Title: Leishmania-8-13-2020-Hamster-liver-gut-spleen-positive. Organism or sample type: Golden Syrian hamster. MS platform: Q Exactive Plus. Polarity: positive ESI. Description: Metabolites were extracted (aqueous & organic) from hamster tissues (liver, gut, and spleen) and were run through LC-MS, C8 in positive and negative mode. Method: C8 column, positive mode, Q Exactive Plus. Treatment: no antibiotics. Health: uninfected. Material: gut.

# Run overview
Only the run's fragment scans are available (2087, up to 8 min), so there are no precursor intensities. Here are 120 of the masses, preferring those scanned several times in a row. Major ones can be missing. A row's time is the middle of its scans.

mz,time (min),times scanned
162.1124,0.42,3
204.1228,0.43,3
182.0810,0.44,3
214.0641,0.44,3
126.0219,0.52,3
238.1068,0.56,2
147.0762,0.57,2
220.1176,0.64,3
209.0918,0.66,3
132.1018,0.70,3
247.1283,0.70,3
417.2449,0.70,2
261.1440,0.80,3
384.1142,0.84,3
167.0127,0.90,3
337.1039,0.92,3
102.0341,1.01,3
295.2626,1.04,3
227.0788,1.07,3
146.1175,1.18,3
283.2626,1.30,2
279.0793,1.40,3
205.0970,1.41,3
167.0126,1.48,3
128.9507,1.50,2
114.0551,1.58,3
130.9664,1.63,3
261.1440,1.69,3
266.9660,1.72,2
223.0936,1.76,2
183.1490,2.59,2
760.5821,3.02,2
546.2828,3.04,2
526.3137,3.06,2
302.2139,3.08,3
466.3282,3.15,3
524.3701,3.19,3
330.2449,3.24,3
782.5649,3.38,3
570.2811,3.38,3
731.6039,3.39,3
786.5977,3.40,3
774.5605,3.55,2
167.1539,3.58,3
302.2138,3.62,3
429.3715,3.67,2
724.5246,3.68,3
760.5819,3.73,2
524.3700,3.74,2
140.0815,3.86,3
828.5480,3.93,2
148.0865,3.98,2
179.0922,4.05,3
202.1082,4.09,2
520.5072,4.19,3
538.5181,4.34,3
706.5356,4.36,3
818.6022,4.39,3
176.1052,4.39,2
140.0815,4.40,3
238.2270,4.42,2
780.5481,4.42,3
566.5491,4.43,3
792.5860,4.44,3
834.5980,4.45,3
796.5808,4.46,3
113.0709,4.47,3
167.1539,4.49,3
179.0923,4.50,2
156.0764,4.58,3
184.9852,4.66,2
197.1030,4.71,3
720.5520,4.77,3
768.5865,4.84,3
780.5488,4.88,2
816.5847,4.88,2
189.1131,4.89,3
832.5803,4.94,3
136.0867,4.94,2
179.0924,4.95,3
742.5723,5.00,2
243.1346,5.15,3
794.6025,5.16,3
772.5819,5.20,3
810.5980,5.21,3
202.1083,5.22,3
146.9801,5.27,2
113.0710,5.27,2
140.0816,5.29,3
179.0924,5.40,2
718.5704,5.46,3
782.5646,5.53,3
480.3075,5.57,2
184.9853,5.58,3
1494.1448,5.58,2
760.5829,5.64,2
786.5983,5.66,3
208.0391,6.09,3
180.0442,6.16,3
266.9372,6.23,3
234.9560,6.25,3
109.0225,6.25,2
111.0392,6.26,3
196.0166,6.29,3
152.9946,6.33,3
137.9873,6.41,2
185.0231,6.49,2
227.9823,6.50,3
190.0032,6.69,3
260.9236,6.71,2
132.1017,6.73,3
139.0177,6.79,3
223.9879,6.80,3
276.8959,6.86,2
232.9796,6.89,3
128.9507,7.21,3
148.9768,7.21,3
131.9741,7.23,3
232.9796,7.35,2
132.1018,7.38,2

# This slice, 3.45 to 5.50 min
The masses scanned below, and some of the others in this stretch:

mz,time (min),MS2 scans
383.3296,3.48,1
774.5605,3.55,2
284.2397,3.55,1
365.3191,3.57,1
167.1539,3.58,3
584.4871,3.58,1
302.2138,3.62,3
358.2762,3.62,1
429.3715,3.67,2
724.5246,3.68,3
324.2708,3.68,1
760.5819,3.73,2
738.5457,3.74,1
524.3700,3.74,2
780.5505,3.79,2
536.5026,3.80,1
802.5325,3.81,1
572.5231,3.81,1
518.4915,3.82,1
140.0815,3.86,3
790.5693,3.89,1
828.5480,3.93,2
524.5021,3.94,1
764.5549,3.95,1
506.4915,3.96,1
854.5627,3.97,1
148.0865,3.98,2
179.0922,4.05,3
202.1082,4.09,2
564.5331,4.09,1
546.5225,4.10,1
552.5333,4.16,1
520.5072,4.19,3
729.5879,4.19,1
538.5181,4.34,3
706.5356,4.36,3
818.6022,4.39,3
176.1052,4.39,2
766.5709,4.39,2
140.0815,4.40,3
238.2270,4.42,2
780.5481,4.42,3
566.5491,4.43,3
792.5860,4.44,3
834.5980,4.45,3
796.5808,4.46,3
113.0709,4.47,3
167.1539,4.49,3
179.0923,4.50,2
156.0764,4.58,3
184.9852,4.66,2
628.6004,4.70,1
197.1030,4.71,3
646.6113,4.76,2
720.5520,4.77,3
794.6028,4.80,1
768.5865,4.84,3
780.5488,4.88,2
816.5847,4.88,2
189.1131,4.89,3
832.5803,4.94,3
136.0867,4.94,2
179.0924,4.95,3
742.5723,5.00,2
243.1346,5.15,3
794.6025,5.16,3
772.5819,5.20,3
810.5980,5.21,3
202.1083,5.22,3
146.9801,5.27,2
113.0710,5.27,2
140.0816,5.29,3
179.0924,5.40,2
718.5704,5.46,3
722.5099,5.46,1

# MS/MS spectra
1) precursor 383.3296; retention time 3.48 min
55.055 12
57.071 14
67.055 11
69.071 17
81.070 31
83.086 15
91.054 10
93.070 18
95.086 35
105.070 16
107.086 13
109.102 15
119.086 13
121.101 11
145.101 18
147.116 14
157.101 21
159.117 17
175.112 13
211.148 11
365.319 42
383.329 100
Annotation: Low-mass fragments fit 159.117 C12H15+, 157.101 C12H13+, 145.101 C11H13+, 121.101 C9H13+, 119.086 C9H11+, 109.102 C8H13+, 107.086 C8H11+, 105.070 C8H9+, 95.086 C7H11+, 93.070 C7H9+, 91.054 C7H7+, 83.086 C6H11+, 81.070 C6H9+, 69.071 C5H9+, 67.055 C5H7+, 57.071 C4H9+, 55.055 C4H7+. Commonly read as 91.054 (benzyl or tropylium), though other structures fit.

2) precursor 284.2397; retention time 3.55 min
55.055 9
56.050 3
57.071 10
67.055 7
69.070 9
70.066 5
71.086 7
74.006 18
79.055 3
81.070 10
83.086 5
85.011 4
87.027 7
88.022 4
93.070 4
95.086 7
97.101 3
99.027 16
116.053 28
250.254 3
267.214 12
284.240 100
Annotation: Formula only (level 4): ion C17H34NS+; adduct uncertain.
Peak assignments:
m/z 284.240 precursor
m/z 267.214 C17H31S+
m/z 250.254 C17H32N+
m/z 116.053 C5H10NS+
m/z 99.027 C5H7S+
m/z 97.101 C7H13+
m/z 95.086 C7H11+
m/z 93.070 C7H9+
m/z 88.022 C3H6NS+
m/z 87.027 C4H7S+
m/z 85.011 C4H5S+
m/z 83.086 C6H11+
m/z 81.070 C6H9+
m/z 79.055 C6H7+
m/z 74.006 C2H4NS+
m/z 71.086 C5H11+
m/z 70.066 C4H8N+
m/z 69.070 C5H9+
m/z 67.055 C5H7+
m/z 57.071 C4H9+
m/z 56.050 C3H6N+
m/z 55.055 C4H7+

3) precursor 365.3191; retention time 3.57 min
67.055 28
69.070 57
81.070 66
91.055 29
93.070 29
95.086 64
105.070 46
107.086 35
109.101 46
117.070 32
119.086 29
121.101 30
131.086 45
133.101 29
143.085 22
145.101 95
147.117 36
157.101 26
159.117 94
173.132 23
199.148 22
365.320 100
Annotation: Ion formula C27H41+; adduct and structure open.
Structure candidates for C27H44O2 [M+H-2H2O]+, most likely first:
9% CC(C)=CCCC(C)C1CCC2C3C(O)C=C4CC(O)CCC4(C)C3CCC12C
4% cholesta-5,7-dien-3beta,25-diol, CC(CCCC(C)(C)O)C1CCC2C3=CC=C4CC(O)CCC4(C)C3CCC21C
87% not listed
Peak assignments:
m/z 365.320 precursor
m/z 199.148 C15H19+
m/z 173.132 C13H17+
m/z 159.117 C12H15+
m/z 157.101 C12H13+
m/z 147.117 C11H15+
m/z 145.101 C11H13+
m/z 143.085 C11H11+
m/z 133.101 C10H13+
m/z 131.086 C10H11+
m/z 121.101 C9H13+
m/z 119.086 C9H11+
m/z 117.070 C9H9+
m/z 109.101 C8H13+
m/z 107.086 C8H11+
m/z 105.070 C8H9+
m/z 95.086 C7H11+
m/z 93.070 C7H9+
m/z 91.055 C7H7+
m/z 81.070 C6H9+
m/z 69.070 C5H9+
m/z 67.055 C5H7+

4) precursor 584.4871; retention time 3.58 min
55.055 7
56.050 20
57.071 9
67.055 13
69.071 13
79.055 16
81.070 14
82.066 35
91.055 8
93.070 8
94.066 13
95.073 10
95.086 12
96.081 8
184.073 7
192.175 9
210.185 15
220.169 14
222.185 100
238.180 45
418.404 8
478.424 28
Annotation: Formula only (level 4): ion C34H66NO6+; adduct uncertain.
Peak assignments:
m/z 478.424 C30H56NO3+
m/z 418.404 C28H52NO+
m/z 238.180 C14H24NO2+
m/z 222.185 C14H24NO+
m/z 220.169 C14H22NO+
m/z 210.185 C13H24NO+
m/z 192.175 C13H22N+
m/z 95.086 C7H11+
m/z 93.070 C7H9+
m/z 91.055 C7H7+
m/z 81.070 C6H9+
m/z 79.055 C6H7+
m/z 69.071 C5H9+
m/z 67.055 C5H7+
m/z 57.071 C4H9+
m/z 55.055 C4H7+

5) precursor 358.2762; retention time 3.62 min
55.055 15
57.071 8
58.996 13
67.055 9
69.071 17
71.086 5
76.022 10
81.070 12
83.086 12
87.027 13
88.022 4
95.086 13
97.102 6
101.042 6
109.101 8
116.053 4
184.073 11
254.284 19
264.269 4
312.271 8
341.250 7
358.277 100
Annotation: Best formula C20H39NO2S as [M+H]+; not identified further.
Peak assignments:
m/z 358.277 precursor
m/z 264.269 C18H34N+
m/z 254.284 C17H36N+
m/z 116.053 C5H10NS+
m/z 109.101 C8H13+
m/z 101.042 C5H9S+
m/z 97.102 C7H13+
m/z 95.086 C7H11+
m/z 88.022 C3H6NS+
m/z 87.027 C4H7S+
m/z 83.086 C6H11+
m/z 81.070 C6H9+
m/z 76.022 C2H6NS+
m/z 71.086 C5H11+
m/z 69.071 C5H9+
m/z 67.055 C5H7+
m/z 58.996 C2H3S+
m/z 57.071 C4H9+
m/z 55.055 C4H7+

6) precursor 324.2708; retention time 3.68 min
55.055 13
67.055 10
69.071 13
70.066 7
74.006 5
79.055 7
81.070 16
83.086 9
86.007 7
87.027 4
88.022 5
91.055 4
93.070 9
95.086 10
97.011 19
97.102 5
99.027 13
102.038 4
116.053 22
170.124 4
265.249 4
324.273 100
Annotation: Candidate ion formulas, none certain: C20H38NS+, score 0.82. If C20H38NS+: fragments: 116.053 C5H10NS+, 102.038 C4H8NS+, 99.027 C5H7S+, 97.102 C7H13+, 97.011 C5H5S+, 95.086 C7H11+, 93.070 C7H9+, 91.055 C7H7+, 88.022 C3H6NS+, 87.027 C4H7S+, 86.007 C3H4NS+, 83.086 C6H11+, 81.070 C6H9+, 79.055 C6H7+, 74.006 C2H4NS+, 70.066 C4H8N+, 69.071 C5H9+, 67.055 C5H7+, 55.055 C4H7+.

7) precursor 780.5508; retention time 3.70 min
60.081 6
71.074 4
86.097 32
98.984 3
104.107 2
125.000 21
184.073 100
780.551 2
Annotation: Level 3: PC 36:5 | C44H78NO8P | [M+H]+.
Peak assignments:
m/z 780.551 precursor
m/z 184.073 C5H15NO4P+
m/z 125.000 C2H6O4P+
m/z 86.097 C5H12N+
m/z 60.081 C3H10N+

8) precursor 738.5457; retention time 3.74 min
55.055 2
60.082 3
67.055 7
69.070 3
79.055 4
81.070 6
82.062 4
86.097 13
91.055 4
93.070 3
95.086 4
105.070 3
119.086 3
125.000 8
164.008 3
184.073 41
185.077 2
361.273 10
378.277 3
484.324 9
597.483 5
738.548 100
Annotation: Lipid: PC O-34:5 (C42H76NO7P, [M+H]+).
Peak assignments:
m/z 738.548 precursor
m/z 378.277 C19H41NO4P+
m/z 361.273 C23H37O3+
m/z 184.073 C5H15NO4P+
m/z 125.000 C2H6O4P+
m/z 119.086 C9H11+
m/z 105.070 C8H9+
m/z 95.086 C7H11+
m/z 93.070 C7H9+
m/z 91.055 C7H7+
m/z 86.097 C5H12N+
m/z 81.070 C6H9+
m/z 79.055 C6H7+
m/z 69.070 C5H9+
m/z 67.055 C5H7+
m/z 60.082 C3H10N+
m/z 55.055 C4H7+

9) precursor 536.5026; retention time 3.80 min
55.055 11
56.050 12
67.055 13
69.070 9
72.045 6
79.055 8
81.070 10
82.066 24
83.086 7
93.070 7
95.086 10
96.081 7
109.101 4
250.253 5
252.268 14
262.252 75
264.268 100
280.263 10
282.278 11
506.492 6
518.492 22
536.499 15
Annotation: Level 3: Cer 34:2;O2 | C34H65NO3 | [M+H]+.
Peak assignments:
m/z 536.499 precursor
m/z 280.263 C18H34NO+
m/z 264.268 C18H34N+
m/z 262.252 C18H32N+
m/z 250.253 C17H32N+
m/z 109.101 C8H13+
m/z 96.081 C6H10N+
m/z 95.086 C7H11+
m/z 93.070 C7H9+
m/z 83.086 C6H11+
m/z 82.066 C5H8N+
m/z 81.070 C6H9+
m/z 79.055 C6H7+
m/z 72.045 C3H6NO+
m/z 69.070 C5H9+
m/z 67.055 C5H7+
m/z 56.050 C3H6N+
m/z 55.055 C4H7+

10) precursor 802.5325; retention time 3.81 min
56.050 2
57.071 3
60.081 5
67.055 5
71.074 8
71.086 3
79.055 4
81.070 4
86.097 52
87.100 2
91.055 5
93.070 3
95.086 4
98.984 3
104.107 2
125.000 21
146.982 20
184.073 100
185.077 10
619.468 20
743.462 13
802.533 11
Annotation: Comes out with scan 7, and together they fit one molecule, C44H78NO8P, as [M+H]+ there and [M+Na]+ here. That would make the ion C44H78NNaO8P+.
Peak assignments:
m/z 802.533 precursor
m/z 743.462 C41H69NaO8P+
m/z 146.982 C2H5NaO4P+
m/z 95.086 C7H11+
m/z 91.055 C7H7+
m/z 86.097 C5H12N+
m/z 81.070 C6H9+
m/z 67.055 C5H7+
m/z 60.081 C3H10N+

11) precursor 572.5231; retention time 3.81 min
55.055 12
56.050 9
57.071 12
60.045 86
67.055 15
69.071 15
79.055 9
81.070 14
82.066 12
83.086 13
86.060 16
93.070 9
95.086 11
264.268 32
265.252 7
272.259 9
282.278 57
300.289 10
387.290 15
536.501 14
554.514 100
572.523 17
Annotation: Ion C34H70NO5+, likely [M+H]+ of C34H69NO5; structure open.
Peak assignments:
m/z 572.523 precursor
m/z 554.514 C34H68NO4+
m/z 272.259 C16H34NO2+
m/z 264.268 C18H34N+
m/z 95.086 C7H11+
m/z 93.070 C7H9+
m/z 86.060 C4H8NO+
m/z 83.086 C6H11+
m/z 82.066 C5H8N+
m/z 81.070 C6H9+
m/z 79.055 C6H7+
m/z 69.071 C5H9+
m/z 67.055 C5H7+
m/z 60.045 C2H6NO+
m/z 57.071 C4H9+
m/z 56.050 C3H6N+
m/z 55.055 C4H7+

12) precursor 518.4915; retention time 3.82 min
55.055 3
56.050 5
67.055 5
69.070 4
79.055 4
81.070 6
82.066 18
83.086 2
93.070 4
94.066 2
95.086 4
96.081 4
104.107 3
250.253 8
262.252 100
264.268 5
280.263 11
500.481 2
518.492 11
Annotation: Elutes with scan 9, and together they fit one molecule, C34H65NO3, as [M+H]+ there and [M+H-H2O]+ here. So this ion is probably C34H64NO2+.
Peak assignments:
m/z 518.492 precursor
m/z 264.268 C18H34N+
m/z 262.252 C18H32N+
m/z 250.253 C17H32N+
m/z 95.086 C7H11+
m/z 93.070 C7H9+
m/z 82.066 C5H8N+
m/z 81.070 C6H9+
m/z 79.055 C6H7+
m/z 67.055 C5H7+
m/z 56.050 C3H6N+

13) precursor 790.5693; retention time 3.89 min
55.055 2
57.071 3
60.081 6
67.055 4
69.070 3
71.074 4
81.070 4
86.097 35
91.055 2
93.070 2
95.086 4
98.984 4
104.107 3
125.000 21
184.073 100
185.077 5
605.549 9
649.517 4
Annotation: Lipid: PC O-38:7 (C46H80NO7P, [M+H]+).
Peak assignments:
m/z 605.549 C39H73O4+
m/z 184.073 C5H15NO4P+
m/z 125.000 C2H6O4P+
m/z 95.086 C7H11+
m/z 86.097 C5H12N+
m/z 67.055 C5H7+
m/z 60.081 C3H10N+

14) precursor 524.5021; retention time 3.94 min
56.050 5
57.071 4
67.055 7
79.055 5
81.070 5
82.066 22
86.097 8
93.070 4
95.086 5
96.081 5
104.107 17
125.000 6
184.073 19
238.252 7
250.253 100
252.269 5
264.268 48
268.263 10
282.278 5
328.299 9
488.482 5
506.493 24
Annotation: Lipid: Cer 33:1;O2 (C33H65NO3, [M+H]+). Sum composition; the individual chains are not resolved.
Peak assignments:
m/z 506.493 C33H64NO2+
m/z 488.482 C33H62NO+
m/z 268.263 C17H34NO+
m/z 264.268 C18H34N+
m/z 252.269 C17H34N+
m/z 250.253 C17H32N+
m/z 96.081 C6H10N+
m/z 95.086 C7H11+
m/z 93.070 C7H9+
m/z 82.066 C5H8N+
m/z 81.070 C6H9+
m/z 79.055 C6H7+
m/z 67.055 C5H7+
m/z 57.071 C4H9+
m/z 56.050 C3H6N+

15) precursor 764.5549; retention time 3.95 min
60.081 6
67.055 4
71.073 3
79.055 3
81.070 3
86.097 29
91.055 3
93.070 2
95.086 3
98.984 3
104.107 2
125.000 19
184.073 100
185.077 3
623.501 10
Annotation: Level 3: PC O-36:6 | C44H78NO7P | [M+H]+. Only the total of carbons and double bonds is known.
Peak assignments:
m/z 623.501 C34H72O7P+
m/z 184.073 C5H15NO4P+
m/z 125.000 C2H6O4P+
m/z 86.097 C5H12N+
m/z 67.055 C5H7+
m/z 60.081 C3H10N+

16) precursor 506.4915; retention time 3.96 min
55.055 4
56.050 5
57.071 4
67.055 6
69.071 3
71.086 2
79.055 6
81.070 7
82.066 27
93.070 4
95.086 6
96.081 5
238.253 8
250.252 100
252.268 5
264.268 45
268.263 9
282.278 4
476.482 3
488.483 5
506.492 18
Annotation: Comes out with scan 14, and the two masses fit one molecule, C33H65NO3, as [M+H]+ there and [M+H-H2O]+ here. So this ion is probably C33H64NO2+.
Peak assignments:
m/z 506.492 precursor
m/z 488.483 C33H62NO+
m/z 264.268 C18H34N+
m/z 252.268 C17H34N+
m/z 250.252 C17H32N+
m/z 238.253 C16H32N+
m/z 96.081 C6H10N+
m/z 95.086 C7H11+
m/z 93.070 C7H9+
m/z 82.066 C5H8N+
m/z 81.070 C6H9+
m/z 79.055 C6H7+
m/z 67.055 C5H7+
m/z 57.071 C4H9+
m/z 56.050 C3H6N+
m/z 55.055 C4H7+

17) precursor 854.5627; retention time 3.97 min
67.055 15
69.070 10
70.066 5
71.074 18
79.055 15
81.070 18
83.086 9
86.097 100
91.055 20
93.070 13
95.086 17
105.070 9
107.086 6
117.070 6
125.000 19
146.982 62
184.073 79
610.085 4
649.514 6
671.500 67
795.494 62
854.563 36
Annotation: Ion C48H82NNaO8P+, likely [M+Na]+ of C48H82NO8P; structure open.
Peak assignments:
m/z 854.563 precursor
m/z 795.494 C45H73NaO8P+
m/z 146.982 C2H5NaO4P+
m/z 117.070 C9H9+
m/z 107.086 C8H11+
m/z 105.070 C8H9+
m/z 95.086 C7H11+
m/z 93.070 C7H9+
m/z 91.055 C7H7+
m/z 86.097 C5H12N+
m/z 83.086 C6H11+
m/z 81.070 C6H9+
m/z 79.055 C6H7+
m/z 70.066 C4H8N+
m/z 69.070 C5H9+
m/z 67.055 C5H7+

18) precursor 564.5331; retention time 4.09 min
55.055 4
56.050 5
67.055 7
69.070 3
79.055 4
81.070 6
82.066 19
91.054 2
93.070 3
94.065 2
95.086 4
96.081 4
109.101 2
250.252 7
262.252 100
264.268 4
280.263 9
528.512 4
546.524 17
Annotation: Tentatively the lipid Cer 36:2;O2 (C36H69NO3, [M+H]+).
Peak assignments:
m/z 546.524 C36H68NO2+
m/z 280.263 C18H34NO+
m/z 264.268 C18H34N+
m/z 262.252 C18H32N+
m/z 95.086 C7H11+
m/z 82.066 C5H8N+
m/z 81.070 C6H9+
m/z 67.055 C5H7+
m/z 56.050 C3H6N+
m/z 55.055 C4H7+

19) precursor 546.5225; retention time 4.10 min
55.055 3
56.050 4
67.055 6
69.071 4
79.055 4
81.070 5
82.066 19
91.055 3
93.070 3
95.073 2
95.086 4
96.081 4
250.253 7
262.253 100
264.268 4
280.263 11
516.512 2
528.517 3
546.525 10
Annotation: Elutes with scan 18, and together they fit one molecule, C36H69NO3, as [M+H]+ there and [M+H-H2O]+ here. That would make the ion C36H68NO2+.
Peak assignments:
m/z 546.525 precursor
m/z 264.268 C18H34N+
m/z 262.253 C18H32N+
m/z 250.253 C17H32N+
m/z 95.086 C7H11+
m/z 82.066 C5H8N+
m/z 81.070 C6H9+
m/z 79.055 C6H7+
m/z 67.055 C5H7+
m/z 56.050 C3H6N+

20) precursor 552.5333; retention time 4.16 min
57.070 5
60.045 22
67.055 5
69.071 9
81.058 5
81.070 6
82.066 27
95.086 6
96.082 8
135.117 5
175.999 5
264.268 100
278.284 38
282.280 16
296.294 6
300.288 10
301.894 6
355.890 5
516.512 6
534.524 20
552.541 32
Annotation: [M+H]+ of Cer 35:1;O2, C35H69NO3 (rule-based lipid annotation).
Peak assignments:
m/z 552.541 precursor
m/z 534.524 C35H68NO2+
m/z 282.280 C18H36NO+
m/z 278.284 C19H36N+
m/z 264.268 C18H34N+
m/z 135.117 C10H15+
m/z 96.082 C6H10N+
m/z 95.086 C7H11+
m/z 82.066 C5H8N+
m/z 81.070 C6H9+
m/z 69.071 C5H9+
m/z 67.055 C5H7+
m/z 60.045 C2H6NO+
m/z 57.070 C4H9+

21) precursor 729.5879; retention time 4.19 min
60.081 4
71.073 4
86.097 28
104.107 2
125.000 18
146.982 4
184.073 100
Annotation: Ion C41H82N2O6P+, likely [M+H]+ of C41H81N2O6P; structure open.
Peak assignments:
m/z 184.073 C5H15NO4P+
m/z 125.000 C2H6O4P+
m/z 86.097 C5H12N+
m/z 60.081 C3H10N+

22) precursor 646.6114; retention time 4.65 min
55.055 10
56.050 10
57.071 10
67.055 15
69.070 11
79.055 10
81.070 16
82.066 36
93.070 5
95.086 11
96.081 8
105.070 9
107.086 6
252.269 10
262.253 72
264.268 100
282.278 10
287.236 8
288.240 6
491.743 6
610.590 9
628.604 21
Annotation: ceramide; Cer 42:3;O2; C42H79NO3; [M+H]+.
Peak assignments:
m/z 628.604 C42H78NO2+
m/z 264.268 C18H34N+
m/z 262.253 C18H32N+
m/z 252.269 C17H34N+
m/z 107.086 C8H11+
m/z 105.070 C8H9+
m/z 96.081 C6H10N+
m/z 95.086 C7H11+
m/z 93.070 C7H9+
m/z 82.066 C5H8N+
m/z 81.070 C6H9+
m/z 79.055 C6H7+
m/z 69.070 C5H9+
m/z 67.055 C5H7+
m/z 57.071 C4H9+
m/z 56.050 C3H6N+
m/z 55.055 C4H7+

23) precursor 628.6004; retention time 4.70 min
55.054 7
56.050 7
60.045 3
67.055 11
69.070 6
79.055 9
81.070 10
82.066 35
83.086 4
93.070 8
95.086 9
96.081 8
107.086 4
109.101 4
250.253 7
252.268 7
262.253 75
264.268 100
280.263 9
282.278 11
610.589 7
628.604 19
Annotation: Appears at about the same time as scan 22, and the two masses fit one molecule, C42H79NO3, as [M+H]+ there and [M+H-H2O]+ here. So this ion is probably C42H78NO2+.
Peak assignments:
m/z 628.604 precursor
m/z 280.263 C18H34NO+
m/z 264.268 C18H34N+
m/z 262.253 C18H32N+
m/z 252.268 C17H34N+
m/z 250.253 C17H32N+
m/z 96.081 C6H10N+
m/z 95.086 C7H11+
m/z 93.070 C7H9+
m/z 83.086 C6H11+
m/z 82.066 C5H8N+
m/z 81.070 C6H9+
m/z 79.055 C6H7+
m/z 69.070 C5H9+
m/z 67.055 C5H7+
m/z 56.050 C3H6N+
m/z 55.054 C4H7+

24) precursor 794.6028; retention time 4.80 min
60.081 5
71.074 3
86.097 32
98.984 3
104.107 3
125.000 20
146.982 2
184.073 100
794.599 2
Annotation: Ion C46H85NO7P+, likely [M+H]+ of C46H84NO7P; structure open.
Peak assignments:
m/z 794.599 precursor
m/z 184.073 C5H15NO4P+
m/z 125.000 C2H6O4P+
m/z 86.097 C5H12N+
m/z 60.081 C3H10N+

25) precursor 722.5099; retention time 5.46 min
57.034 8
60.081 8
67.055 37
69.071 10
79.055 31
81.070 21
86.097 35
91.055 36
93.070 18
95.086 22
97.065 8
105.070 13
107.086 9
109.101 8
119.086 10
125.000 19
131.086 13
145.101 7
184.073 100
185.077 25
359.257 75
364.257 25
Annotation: Ion formula probably C41H73NO7P+.
Peak assignments:
m/z 184.073 C5H15NO4P+
m/z 145.101 C11H13+
m/z 131.086 C10H11+
m/z 125.000 C2H6O4P+
m/z 119.086 C9H11+
m/z 109.101 C8H13+
m/z 107.086 C8H11+
m/z 105.070 C8H9+
m/z 97.065 C6H9O+
m/z 95.086 C7H11+
m/z 93.070 C7H9+
m/z 91.055 C7H7+
m/z 86.097 C5H12N+
m/z 81.070 C6H9+
m/z 79.055 C6H7+
m/z 69.071 C5H9+
m/z 67.055 C5H7+
m/z 60.081 C3H10N+
m/z 57.034 C3H5O+

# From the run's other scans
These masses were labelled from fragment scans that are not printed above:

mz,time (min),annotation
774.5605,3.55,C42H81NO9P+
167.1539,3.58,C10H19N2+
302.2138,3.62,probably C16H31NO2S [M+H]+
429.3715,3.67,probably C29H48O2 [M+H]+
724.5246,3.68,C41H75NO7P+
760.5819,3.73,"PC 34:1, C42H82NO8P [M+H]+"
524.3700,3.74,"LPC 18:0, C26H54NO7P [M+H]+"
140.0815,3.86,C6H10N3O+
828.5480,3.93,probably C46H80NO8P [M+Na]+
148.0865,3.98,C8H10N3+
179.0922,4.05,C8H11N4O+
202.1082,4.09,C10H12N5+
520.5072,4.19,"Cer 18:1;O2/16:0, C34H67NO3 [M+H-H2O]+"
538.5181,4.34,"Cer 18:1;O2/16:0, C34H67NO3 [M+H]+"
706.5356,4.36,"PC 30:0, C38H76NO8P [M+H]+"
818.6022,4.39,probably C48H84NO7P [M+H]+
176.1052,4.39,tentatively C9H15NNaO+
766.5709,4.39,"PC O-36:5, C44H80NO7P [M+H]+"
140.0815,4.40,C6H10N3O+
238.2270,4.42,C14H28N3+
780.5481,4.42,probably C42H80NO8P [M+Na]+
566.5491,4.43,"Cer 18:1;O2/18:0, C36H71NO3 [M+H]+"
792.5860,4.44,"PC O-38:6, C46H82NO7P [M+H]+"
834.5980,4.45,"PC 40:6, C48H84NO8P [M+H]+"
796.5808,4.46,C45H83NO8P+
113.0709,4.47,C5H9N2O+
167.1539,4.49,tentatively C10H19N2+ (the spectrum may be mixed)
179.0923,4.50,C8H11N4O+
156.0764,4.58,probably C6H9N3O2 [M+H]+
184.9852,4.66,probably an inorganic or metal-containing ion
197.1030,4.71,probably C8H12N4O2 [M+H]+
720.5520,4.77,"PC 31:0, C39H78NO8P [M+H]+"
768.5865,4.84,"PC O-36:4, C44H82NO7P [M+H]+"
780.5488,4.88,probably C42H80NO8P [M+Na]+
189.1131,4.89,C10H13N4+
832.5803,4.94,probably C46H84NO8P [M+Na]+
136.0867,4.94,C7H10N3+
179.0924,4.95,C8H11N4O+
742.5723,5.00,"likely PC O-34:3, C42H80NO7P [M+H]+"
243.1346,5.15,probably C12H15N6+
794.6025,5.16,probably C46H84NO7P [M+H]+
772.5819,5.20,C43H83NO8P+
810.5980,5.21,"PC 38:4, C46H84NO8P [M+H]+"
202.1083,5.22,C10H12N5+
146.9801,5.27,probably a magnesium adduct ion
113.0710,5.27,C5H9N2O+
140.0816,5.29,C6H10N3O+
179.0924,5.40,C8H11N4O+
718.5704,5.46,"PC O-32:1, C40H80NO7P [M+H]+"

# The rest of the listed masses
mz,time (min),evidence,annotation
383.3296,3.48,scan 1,unknown
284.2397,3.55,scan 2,C17H34NS+
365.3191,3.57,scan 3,C27H41+
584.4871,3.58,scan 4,C34H66NO6+
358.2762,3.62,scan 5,probably C20H39NO2S [M+H]+
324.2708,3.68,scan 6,unknown
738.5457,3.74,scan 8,"PC O-34:5, C42H76NO7P [M+H]+"
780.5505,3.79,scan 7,"PC 36:5, C44H78NO8P [M+H]+"
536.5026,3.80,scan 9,"Cer 34:2;O2, C34H65NO3 [M+H]+"
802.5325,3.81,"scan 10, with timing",probably [M+Na]+ of the molecule that gives 780.5505 (PC 36:5)
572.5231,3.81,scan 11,probably C34H69NO5 [M+H]+
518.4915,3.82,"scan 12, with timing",probably [M+H-H2O]+ of the molecule that gives 536.5026 (Cer 34:2;O2)
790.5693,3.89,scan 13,"PC O-38:7, C46H80NO7P [M+H]+"
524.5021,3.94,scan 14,"Cer 33:1;O2, C33H65NO3 [M+H]+"
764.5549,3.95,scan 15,"PC O-36:6, C44H78NO7P [M+H]+"
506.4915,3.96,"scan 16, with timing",probably [M+H-H2O]+ of the molecule that gives 524.5021 (Cer 33:1;O2)
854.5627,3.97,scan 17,probably C48H82NO8P [M+Na]+
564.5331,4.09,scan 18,"tentatively Cer 36:2;O2, C36H69NO3 [M+H]+"
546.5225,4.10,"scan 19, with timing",probably [M+H-H2O]+ of the molecule that gives 564.5331 (tentatively Cer 36:2;O2)
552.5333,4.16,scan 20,"Cer 35:1;O2, C35H69NO3 [M+H]+"
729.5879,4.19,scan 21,probably C41H81N2O6P [M+H]+
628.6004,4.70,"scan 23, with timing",probably [M+H-H2O]+ of the molecule that gives 646.6113 (Cer 42:3;O2)
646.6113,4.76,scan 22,"Cer 42:3;O2, C42H79NO3 [M+H]+"
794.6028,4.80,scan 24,probably C46H84NO7P [M+H]+
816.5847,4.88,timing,probably [M+Na]+ of the molecule that gives 794.6028 (C46H84NO7P)
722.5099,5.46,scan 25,tentatively C41H73NO7P+

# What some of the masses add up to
- At 3.79 min, 2 masses probably come from one molecule, PC 36:5 (C44H78NO8P): 780.5505 [M+H]+ and 802.5325 [M+Na]+.
- At 3.80 min, 2 masses probably come from one molecule, Cer 34:2;O2 (C34H65NO3): 536.5026 [M+H]+ and 518.4915 [M+H-H2O]+.
- At 3.94 min, 2 masses probably come from one molecule, Cer 33:1;O2 (C33H65NO3): 524.5021 [M+H]+ and 506.4915 [M+H-H2O]+.
- At 4.09 min, 2 masses probably come from one molecule, tentatively Cer 36:2;O2 (C36H69NO3): 564.5331 [M+H]+ and 546.5225 [M+H-H2O]+.
- At 4.76 min, 2 masses probably come from one molecule, Cer 42:3;O2 (C42H79NO3): 646.6113 [M+H]+ and 628.6004 [M+H-H2O]+.
- At 4.80 min, 2 masses probably come from one molecule, C46H84NO7P: 794.6028 [M+H]+ and 816.5847 [M+Na]+.